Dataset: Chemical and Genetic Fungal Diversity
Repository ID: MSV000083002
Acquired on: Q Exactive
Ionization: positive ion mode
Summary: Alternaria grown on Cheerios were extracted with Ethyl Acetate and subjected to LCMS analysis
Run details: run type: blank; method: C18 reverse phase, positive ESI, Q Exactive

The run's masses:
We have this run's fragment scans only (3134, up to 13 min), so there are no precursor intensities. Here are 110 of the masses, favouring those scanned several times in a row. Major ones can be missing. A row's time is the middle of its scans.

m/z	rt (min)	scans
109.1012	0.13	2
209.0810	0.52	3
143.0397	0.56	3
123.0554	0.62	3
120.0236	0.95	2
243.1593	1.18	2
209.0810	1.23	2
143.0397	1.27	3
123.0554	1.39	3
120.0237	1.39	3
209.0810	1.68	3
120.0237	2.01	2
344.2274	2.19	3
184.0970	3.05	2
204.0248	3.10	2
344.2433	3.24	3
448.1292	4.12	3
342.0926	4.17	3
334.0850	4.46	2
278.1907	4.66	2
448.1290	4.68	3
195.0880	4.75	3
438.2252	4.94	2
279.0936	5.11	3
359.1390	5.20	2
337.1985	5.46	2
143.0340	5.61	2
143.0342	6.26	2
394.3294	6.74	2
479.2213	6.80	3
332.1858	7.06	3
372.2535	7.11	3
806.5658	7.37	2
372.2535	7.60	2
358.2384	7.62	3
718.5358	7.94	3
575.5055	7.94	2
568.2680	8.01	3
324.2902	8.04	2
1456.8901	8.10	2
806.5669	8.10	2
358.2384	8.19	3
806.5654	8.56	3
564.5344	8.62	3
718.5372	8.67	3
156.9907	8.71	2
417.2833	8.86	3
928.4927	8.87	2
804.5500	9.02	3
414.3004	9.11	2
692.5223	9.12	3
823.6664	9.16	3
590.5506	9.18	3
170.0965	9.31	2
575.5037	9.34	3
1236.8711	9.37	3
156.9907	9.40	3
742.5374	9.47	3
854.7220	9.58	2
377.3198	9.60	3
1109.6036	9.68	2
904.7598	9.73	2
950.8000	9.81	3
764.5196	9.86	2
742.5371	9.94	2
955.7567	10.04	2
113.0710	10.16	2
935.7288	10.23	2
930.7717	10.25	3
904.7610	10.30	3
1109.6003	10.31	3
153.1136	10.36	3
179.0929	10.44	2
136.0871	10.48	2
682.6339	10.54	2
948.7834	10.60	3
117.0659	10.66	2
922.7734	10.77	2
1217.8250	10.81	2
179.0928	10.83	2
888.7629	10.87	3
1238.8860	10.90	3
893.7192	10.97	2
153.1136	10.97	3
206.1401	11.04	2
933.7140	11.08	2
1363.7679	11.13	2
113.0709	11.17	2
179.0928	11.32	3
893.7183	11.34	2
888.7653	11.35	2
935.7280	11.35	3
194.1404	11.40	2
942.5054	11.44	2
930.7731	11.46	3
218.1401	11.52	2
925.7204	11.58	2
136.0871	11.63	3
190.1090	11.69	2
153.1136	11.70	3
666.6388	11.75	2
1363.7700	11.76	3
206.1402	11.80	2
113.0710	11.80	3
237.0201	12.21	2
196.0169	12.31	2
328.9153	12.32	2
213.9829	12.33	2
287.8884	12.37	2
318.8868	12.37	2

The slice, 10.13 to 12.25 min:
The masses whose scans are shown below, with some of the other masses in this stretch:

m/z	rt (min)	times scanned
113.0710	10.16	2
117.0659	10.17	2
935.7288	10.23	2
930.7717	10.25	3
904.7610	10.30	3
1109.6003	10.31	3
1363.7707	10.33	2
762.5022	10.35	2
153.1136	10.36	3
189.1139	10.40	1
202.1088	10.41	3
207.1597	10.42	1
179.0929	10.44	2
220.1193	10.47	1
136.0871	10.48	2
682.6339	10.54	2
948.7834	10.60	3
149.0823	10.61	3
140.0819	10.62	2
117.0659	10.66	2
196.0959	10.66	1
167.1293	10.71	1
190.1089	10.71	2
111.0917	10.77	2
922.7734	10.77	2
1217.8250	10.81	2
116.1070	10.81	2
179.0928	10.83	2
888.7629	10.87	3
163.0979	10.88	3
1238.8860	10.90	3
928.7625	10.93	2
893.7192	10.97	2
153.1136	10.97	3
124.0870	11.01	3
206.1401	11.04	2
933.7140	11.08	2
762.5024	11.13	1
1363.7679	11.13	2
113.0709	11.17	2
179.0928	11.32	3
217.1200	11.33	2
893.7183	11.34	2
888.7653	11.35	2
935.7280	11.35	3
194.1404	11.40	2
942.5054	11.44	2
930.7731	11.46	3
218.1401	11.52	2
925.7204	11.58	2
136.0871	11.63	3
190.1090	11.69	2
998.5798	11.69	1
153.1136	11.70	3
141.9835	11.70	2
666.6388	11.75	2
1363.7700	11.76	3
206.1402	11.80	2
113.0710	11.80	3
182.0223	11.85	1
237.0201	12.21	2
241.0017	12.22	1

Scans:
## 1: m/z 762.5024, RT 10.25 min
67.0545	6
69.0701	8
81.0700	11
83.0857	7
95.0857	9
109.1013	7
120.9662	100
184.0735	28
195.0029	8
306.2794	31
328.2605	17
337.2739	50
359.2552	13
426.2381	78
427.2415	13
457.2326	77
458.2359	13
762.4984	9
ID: Tentative composition C41H74NNaO8P+. Estimated probability 0.71.
Peak formulas, by exact mass: m/z 762.4984 C41H74NNaO8P+ precursor | m/z 457.2326 C21H39NaO7P+ | m/z 426.2381 C20H38NNaO5P+ | m/z 359.2552 C21H36NaO3+ | m/z 337.2739 C21H37O3+ | m/z 328.2605 C20H35NNaO+ | m/z 306.2794 C20H36NO+ | m/z 195.0029 C3H9NaO6P+ | m/z 109.1013 C8H13+ | m/z 95.0857 C7H11+ | m/z 83.0857 C6H11+ | m/z 81.0700 C6H9+ | m/z 69.0701 C5H9+ | m/z 67.0545 C5H7+

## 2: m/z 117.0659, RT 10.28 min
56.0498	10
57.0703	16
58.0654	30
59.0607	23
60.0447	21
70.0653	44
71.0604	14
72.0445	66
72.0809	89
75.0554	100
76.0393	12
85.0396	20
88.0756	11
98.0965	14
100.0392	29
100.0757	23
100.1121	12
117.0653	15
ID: Ion C4H9N2O2+, likely [M+H]+ of C4H8N2O2; structure open. Estimated probability 0.91.
Peak formulas, by exact mass: m/z 117.0653 C4H9N2O2+ precursor | m/z 100.0392 C4H6NO2+ | m/z 85.0396 C3H5N2O+ | m/z 76.0393 C2H6NO2+ | m/z 75.0554 C2H7N2O+ | m/z 72.0445 C3H6NO+ | m/z 71.0604 C3H7N2+ | m/z 60.0447 C2H6NO+ | m/z 59.0607 C2H7N2+ | m/z 58.0654 C3H8N+ | m/z 56.0498 C3H6N+
Possible structures for C4H8N2O2 [M+H]+ (probability): CC(=O)NNC(C)=O 11% | N-Acetylglycinamide, CC(=O)NCC(N)=O 4% | something else 85%

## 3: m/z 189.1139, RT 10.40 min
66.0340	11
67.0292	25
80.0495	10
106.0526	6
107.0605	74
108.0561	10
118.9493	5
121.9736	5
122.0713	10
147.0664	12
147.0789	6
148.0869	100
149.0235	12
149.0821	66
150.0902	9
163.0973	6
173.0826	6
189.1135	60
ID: Tentative composition C10H13N4+. Estimated probability 0.69.
Peak formulas, by exact mass: m/z 189.1135 C10H13N4+ precursor | m/z 173.0826 C9H9N4+ | m/z 163.0973 C8H11N4+ | m/z 149.0821 C7H9N4+ | m/z 148.0869 C8H10N3+ | m/z 147.0664 C7H7N4+ | m/z 122.0713 C6H8N3+ | m/z 108.0561 C5H6N3+ | m/z 107.0605 C6H7N2+ | m/z 80.0495 C5H6N+ | m/z 67.0292 C3H3N2+ | m/z 66.0340 C4H4N+

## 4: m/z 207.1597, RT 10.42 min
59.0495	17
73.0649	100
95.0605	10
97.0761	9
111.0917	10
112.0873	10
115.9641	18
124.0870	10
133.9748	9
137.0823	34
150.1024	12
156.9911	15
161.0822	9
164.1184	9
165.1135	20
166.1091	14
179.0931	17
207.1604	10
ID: Tentative composition C10H23O4+. This scan alone may not settle the call.

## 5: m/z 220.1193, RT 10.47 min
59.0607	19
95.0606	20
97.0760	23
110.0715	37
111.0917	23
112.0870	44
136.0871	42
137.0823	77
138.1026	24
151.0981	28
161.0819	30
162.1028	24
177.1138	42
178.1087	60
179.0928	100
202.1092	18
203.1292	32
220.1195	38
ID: Tentative composition C10H14N5O+. Estimated probability 0.69.
Peak formulas, by exact mass: m/z 220.1195 C10H14N5O+ precursor | m/z 202.1092 C10H12N5+ | m/z 179.0928 C8H11N4O+ | m/z 178.1087 C8H12N5+ | m/z 162.1028 C9H12N3+ | m/z 161.0819 C8H9N4+ | m/z 151.0981 C7H11N4+ | m/z 138.1026 C7H12N3+ | m/z 137.0823 C6H9N4+ | m/z 136.0871 C7H10N3+ | m/z 112.0870 C5H10N3+ | m/z 111.0917 C6H11N2+ | m/z 110.0715 C5H8N3+ | m/z 97.0760 C5H9N2+ | m/z 95.0606 C5H7N2+ | m/z 59.0607 C2H7N2+

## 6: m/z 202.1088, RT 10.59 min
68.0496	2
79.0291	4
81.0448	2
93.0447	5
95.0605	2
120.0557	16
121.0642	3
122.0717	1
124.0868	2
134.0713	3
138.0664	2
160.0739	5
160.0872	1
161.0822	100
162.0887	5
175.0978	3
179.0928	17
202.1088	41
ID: The ion is C10H12N5+. Estimated probability 0.99.
Peak formulas, by exact mass: m/z 202.1088 C10H12N5+ precursor | m/z 161.0822 C8H9N4+ | m/z 120.0557 C6H6N3+ | m/z 93.0447 C5H5N2+ | m/z 79.0291 C4H3N2+

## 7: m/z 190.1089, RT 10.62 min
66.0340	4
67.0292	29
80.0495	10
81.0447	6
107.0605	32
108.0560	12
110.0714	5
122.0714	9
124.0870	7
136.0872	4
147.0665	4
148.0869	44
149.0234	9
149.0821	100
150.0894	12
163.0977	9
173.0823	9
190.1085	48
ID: The ion is C9H12N5+. Estimated probability 0.99.
Peak formulas, by exact mass: m/z 190.1085 C9H12N5+ precursor | m/z 173.0823 C9H9N4+ | m/z 163.0977 C8H11N4+ | m/z 150.0894 C7H10N4+• | m/z 149.0821 C7H9N4+ | m/z 148.0869 C8H10N3+ | m/z 147.0665 C7H7N4+ | m/z 136.0872 C7H10N3+ | m/z 124.0870 C6H10N3+ | m/z 122.0714 C6H8N3+ | m/z 110.0714 C5H8N3+ | m/z 108.0560 C5H6N3+ | m/z 107.0605 C6H7N2+ | m/z 81.0447 C4H5N2+ | m/z 80.0495 C5H6N+ | m/z 67.0292 C3H3N2+ | m/z 66.0340 C4H4N+

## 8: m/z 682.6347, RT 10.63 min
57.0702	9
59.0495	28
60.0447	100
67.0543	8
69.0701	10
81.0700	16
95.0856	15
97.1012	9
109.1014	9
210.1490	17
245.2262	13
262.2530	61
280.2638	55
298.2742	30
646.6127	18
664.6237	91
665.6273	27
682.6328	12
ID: Ion C42H84NO5+, likely [M+H]+ of C42H83NO5; structure open. Estimated probability 0.99.
Peak formulas, by exact mass: m/z 682.6328 C42H84NO5+ precursor | m/z 664.6237 C42H82NO4+ | m/z 646.6127 C42H80NO3+ | m/z 298.2742 C18H36NO2+ | m/z 280.2638 C18H34NO+ | m/z 262.2530 C18H32N+ | m/z 245.2262 C18H29+ | m/z 210.1490 C12H20NO2+ | m/z 109.1014 C8H13+ | m/z 97.1012 C7H13+ | m/z 95.0856 C7H11+ | m/z 81.0700 C6H9+ | m/z 69.0701 C5H9+ | m/z 67.0543 C5H7+ | m/z 60.0447 C2H6NO+ | m/z 59.0495 C3H7O+ | m/z 57.0702 C4H9+

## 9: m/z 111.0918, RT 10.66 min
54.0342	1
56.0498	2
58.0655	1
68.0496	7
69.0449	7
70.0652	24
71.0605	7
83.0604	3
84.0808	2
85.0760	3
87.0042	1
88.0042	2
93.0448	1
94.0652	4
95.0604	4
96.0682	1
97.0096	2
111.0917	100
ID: The ion is C6H11N2+. Estimated probability 1.00.
Peak formulas, by exact mass: m/z 111.0917 C6H11N2+ precursor | m/z 95.0604 C5H7N2+ | m/z 94.0652 C6H8N+ | m/z 85.0760 C4H9N2+ | m/z 84.0808 C5H10N+ | m/z 83.0604 C4H7N2+ | m/z 71.0605 C3H7N2+ | m/z 70.0652 C4H8N+ | m/z 69.0449 C3H5N2+ | m/z 68.0496 C4H6N+ | m/z 58.0655 C3H8N+ | m/z 56.0498 C3H6N+

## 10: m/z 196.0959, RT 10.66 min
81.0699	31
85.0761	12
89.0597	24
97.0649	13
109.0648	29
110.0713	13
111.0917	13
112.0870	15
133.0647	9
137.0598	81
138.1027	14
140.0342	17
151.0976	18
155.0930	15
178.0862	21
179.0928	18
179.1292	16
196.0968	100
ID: The ion is C10H14NO3+. Estimated probability 0.92.
Peak formulas, by exact mass: m/z 196.0968 C10H14NO3+ precursor | m/z 178.0862 C10H12NO2+ | m/z 140.0342 C6H6NO3+ | m/z 137.0598 C8H9O2+ | m/z 133.0647 C9H9O+ | m/z 109.0648 C7H9O+ | m/z 97.0649 C6H9O+ | m/z 89.0597 C4H9O2+ | m/z 81.0699 C6H9+

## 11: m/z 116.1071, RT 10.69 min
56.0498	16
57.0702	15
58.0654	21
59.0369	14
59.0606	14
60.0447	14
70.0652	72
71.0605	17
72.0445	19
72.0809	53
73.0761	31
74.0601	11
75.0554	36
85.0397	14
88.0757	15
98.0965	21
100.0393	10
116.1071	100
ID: The ion is C6H14NO+. Estimated probability 1.00.
Peak formulas, by exact mass: m/z 116.1071 C6H14NO+ precursor | m/z 98.0965 C6H12N+ | m/z 88.0757 C4H10NO+ | m/z 74.0601 C3H8NO+ | m/z 72.0809 C4H10N+ | m/z 72.0445 C3H6NO+ | m/z 70.0652 C4H8N+ | m/z 60.0447 C2H6NO+ | m/z 58.0654 C3H8N+ | m/z 57.0702 C4H9+ | m/z 56.0498 C3H6N+

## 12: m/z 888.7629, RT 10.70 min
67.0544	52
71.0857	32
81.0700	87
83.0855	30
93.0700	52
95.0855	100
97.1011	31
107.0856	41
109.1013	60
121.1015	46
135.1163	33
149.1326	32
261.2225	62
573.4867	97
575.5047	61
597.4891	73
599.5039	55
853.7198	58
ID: The ion is C55H102NO7+. Estimated probability 0.97.
Peak formulas, by exact mass: m/z 599.5039 C39H67O4+ | m/z 575.5047 C37H67O4+ | m/z 573.4867 C37H65O4+ | m/z 261.2225 C18H29O+ | m/z 149.1326 C11H17+ | m/z 135.1163 C10H15+ | m/z 121.1015 C9H13+ | m/z 109.1013 C8H13+ | m/z 107.0856 C8H11+ | m/z 97.1011 C7H13+ | m/z 95.0855 C7H11+ | m/z 93.0700 C7H9+ | m/z 83.0855 C6H11+ | m/z 81.0700 C6H9+ | m/z 71.0857 C5H11+ | m/z 67.0544 C5H7+

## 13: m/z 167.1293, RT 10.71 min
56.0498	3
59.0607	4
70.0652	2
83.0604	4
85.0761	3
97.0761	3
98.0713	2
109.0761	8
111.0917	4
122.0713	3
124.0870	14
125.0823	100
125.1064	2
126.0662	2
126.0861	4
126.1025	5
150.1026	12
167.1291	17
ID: The ion is C8H15N4+. Estimated probability 1.00.
Peak formulas, by exact mass: m/z 167.1291 C8H15N4+ precursor | m/z 150.1026 C8H12N3+ | m/z 126.1025 C6H12N3+ | m/z 125.0823 C5H9N4+ | m/z 124.0870 C6H10N3+ | m/z 109.0761 C6H9N2+ | m/z 59.0607 C2H7N2+

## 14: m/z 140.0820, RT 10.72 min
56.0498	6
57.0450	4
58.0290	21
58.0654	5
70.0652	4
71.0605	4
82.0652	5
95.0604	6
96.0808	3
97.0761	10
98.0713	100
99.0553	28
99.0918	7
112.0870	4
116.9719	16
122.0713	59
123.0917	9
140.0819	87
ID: The ion is C6H10N3O+. Estimated probability 0.99.
Peak formulas, by exact mass: m/z 140.0819 C6H10N3O+ precursor | m/z 122.0713 C6H8N3+ | m/z 99.0553 C4H7N2O+ | m/z 98.0713 C4H8N3+ | m/z 97.0761 C5H9N2+ | m/z 95.0604 C5H7N2+ | m/z 82.0652 C5H8N+ | m/z 58.0654 C3H8N+ | m/z 58.0290 C2H4NO+ | m/z 56.0498 C3H6N+

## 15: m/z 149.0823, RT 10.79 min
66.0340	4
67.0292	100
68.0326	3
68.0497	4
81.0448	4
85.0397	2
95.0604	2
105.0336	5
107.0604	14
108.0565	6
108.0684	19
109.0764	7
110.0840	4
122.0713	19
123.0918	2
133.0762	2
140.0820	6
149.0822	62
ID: The ion is C7H9N4+. Estimated probability 1.00.
Peak formulas, by exact mass: m/z 149.0822 C7H9N4+ precursor | m/z 122.0713 C6H8N3+ | m/z 109.0764 C6H9N2+ | m/z 108.0684 C6H8N2+• | m/z 108.0565 C5H6N3+ | m/z 107.0604 C6H7N2+ | m/z 68.0497 C4H6N+ | m/z 67.0292 C3H3N2+

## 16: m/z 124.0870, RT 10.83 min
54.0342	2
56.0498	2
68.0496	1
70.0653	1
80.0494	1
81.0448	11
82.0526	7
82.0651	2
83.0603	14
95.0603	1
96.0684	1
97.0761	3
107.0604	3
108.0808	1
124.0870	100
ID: The ion is C6H10N3+. Estimated probability 1.00.
Peak formulas, by exact mass: m/z 124.0870 C6H10N3+ precursor | m/z 107.0604 C6H7N2+ | m/z 97.0761 C5H9N2+ | m/z 95.0603 C5H7N2+ | m/z 83.0603 C4H7N2+ | m/z 82.0651 C5H8N+ | m/z 81.0448 C4H5N2+ | m/z 80.0494 C5H6N+ | m/z 70.0653 C4H8N+ | m/z 68.0496 C4H6N+ | m/z 56.0498 C3H6N+ | m/z 54.0342 C3H4N+

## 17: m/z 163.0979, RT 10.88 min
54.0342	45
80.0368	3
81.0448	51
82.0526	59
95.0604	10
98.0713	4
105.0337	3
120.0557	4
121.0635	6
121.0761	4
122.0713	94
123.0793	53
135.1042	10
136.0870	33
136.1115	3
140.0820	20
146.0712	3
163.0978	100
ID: The ion is C8H11N4+. Estimated probability 1.00.
Peak formulas, by exact mass: m/z 163.0978 C8H11N4+ precursor | m/z 136.0870 C7H10N3+ | m/z 123.0793 C6H9N3+• | m/z 122.0713 C6H8N3+ | m/z 120.0557 C6H6N3+ | m/z 95.0604 C5H7N2+ | m/z 81.0448 C4H5N2+ | m/z 54.0342 C3H4N+

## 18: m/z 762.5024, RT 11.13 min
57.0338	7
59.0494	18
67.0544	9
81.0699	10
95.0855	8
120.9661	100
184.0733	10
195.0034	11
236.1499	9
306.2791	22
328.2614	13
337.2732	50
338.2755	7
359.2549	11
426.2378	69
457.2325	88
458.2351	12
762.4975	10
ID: Tentative composition C41H74NNaO8P+. Estimated probability 0.71.
Peak formulas, by exact mass: m/z 762.4975 C41H74NNaO8P+ precursor | m/z 457.2325 C21H39NaO7P+ | m/z 426.2378 C20H38NNaO5P+ | m/z 359.2549 C21H36NaO3+ | m/z 337.2732 C21H37O3+ | m/z 328.2614 C20H35NNaO+ | m/z 306.2791 C20H36NO+ | m/z 236.1499 C10H22NO5+ | m/z 195.0034 C3H9NaO6P+ | m/z 95.0855 C7H11+ | m/z 81.0699 C6H9+ | m/z 67.0544 C5H7+ | m/z 59.0494 C3H7O+ | m/z 57.0338 C3H5O+

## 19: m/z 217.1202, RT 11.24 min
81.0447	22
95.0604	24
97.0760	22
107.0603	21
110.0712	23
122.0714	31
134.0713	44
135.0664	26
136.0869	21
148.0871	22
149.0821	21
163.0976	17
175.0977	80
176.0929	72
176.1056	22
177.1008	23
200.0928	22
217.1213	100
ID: Tentative composition C10H13N6+. This scan alone may not settle the call. Estimated probability 0.69.
Peak formulas, by exact mass: m/z 217.1213 C10H13N6+ precursor | m/z 200.0928 C10H10N5+ | m/z 177.1008 C8H11N5+• | m/z 176.1056 C9H12N4+• | m/z 176.0929 C8H10N5+ | m/z 175.0977 C9H11N4+ | m/z 163.0976 C8H11N4+ | m/z 149.0821 C7H9N4+ | m/z 148.0871 C8H10N3+ | m/z 136.0869 C7H10N3+ | m/z 135.0664 C6H7N4+ | m/z 134.0713 C7H8N3+ | m/z 122.0714 C6H8N3+ | m/z 110.0712 C5H8N3+ | m/z 107.0603 C6H7N2+ | m/z 97.0760 C5H9N2+ | m/z 95.0604 C5H7N2+ | m/z 81.0447 C4H5N2+

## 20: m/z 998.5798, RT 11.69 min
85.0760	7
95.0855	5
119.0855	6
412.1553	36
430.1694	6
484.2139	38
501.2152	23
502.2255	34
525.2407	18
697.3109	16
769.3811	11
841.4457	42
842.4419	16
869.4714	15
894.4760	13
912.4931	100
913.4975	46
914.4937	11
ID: Fragments with one fitting formula: 119.0855 C9H11+, 95.0855 C7H11+, 85.0760 C4H9N2+. No confident formula. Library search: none.

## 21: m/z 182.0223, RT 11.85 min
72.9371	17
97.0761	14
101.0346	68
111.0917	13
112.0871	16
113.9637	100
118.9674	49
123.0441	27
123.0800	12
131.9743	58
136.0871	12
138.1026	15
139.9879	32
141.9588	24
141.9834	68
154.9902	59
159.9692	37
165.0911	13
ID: Fragments with one fitting formula: 101.0346 C3H5N2O2+. No confident formula. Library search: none.

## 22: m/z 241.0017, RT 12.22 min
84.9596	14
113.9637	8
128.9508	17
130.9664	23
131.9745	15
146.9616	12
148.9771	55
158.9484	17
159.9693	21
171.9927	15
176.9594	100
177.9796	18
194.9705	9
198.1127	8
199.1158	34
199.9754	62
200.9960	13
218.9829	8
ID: Likely iron adduct ion: FeC6H9N4O3+. Estimated probability 0.87.

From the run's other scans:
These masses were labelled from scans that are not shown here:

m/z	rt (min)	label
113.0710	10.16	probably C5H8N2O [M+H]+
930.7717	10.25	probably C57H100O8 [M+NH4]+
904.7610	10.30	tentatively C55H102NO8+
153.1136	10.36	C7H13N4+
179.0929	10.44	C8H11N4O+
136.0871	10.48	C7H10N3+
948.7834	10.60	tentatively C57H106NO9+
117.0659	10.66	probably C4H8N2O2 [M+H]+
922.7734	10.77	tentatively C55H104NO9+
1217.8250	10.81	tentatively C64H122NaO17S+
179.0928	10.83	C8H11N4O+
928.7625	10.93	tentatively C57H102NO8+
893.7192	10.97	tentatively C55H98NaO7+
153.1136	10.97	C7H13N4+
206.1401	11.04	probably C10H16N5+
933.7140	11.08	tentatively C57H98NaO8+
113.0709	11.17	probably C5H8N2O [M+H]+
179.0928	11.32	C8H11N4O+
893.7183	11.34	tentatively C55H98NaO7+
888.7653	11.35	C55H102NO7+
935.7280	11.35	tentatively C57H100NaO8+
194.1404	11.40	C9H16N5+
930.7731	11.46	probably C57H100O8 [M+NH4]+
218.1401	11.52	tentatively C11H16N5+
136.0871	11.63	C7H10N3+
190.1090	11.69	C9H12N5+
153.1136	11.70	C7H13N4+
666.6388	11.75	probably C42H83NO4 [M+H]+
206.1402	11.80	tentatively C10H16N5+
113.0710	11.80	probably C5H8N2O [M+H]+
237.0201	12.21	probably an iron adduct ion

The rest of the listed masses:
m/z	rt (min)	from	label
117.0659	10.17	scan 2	probably C4H8N2O2 [M+H]+
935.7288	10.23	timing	probably [M+Na]+ of the molecule that gives 930.7717 (C57H100O8)
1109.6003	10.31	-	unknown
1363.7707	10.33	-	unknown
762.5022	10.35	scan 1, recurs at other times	tentatively C41H74NNaO8P+ (perhaps background, or a peak's tail)
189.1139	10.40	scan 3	tentatively C10H13N4+
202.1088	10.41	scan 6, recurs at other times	C10H12N5+ (perhaps background, or a peak's tail)
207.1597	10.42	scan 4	tentatively C10H23O4+
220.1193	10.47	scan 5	tentatively C10H14N5O+
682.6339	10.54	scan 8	probably C42H83NO5 [M+H]+
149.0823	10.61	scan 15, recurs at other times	C7H9N4+ (perhaps background, or a peak's tail)
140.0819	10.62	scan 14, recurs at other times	C6H10N3O+ (perhaps background, or a peak's tail)
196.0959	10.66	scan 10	C10H14NO3+
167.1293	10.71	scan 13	C8H15N4+
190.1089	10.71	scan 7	C9H12N5+
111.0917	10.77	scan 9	C6H11N2+
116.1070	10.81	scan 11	C6H14NO+
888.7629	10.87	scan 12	C55H102NO7+
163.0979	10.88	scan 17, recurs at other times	C8H11N4+ (perhaps background, or a peak's tail)
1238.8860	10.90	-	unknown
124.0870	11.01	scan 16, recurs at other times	C6H10N3+ (perhaps background, or a peak's tail)
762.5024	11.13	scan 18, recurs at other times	tentatively C41H74NNaO8P+ (perhaps background, or a peak's tail)
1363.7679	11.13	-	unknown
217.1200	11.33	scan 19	tentatively C10H13N6+
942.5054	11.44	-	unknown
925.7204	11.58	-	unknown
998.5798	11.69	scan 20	unknown
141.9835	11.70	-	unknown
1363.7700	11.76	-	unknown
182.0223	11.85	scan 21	unknown
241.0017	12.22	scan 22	probably an iron adduct ion

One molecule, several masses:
- At 10.25 min, 2 masses probably come from one molecule, C57H100O8: 930.7717 [M+NH4]+ and 935.7288 [M+Na]+.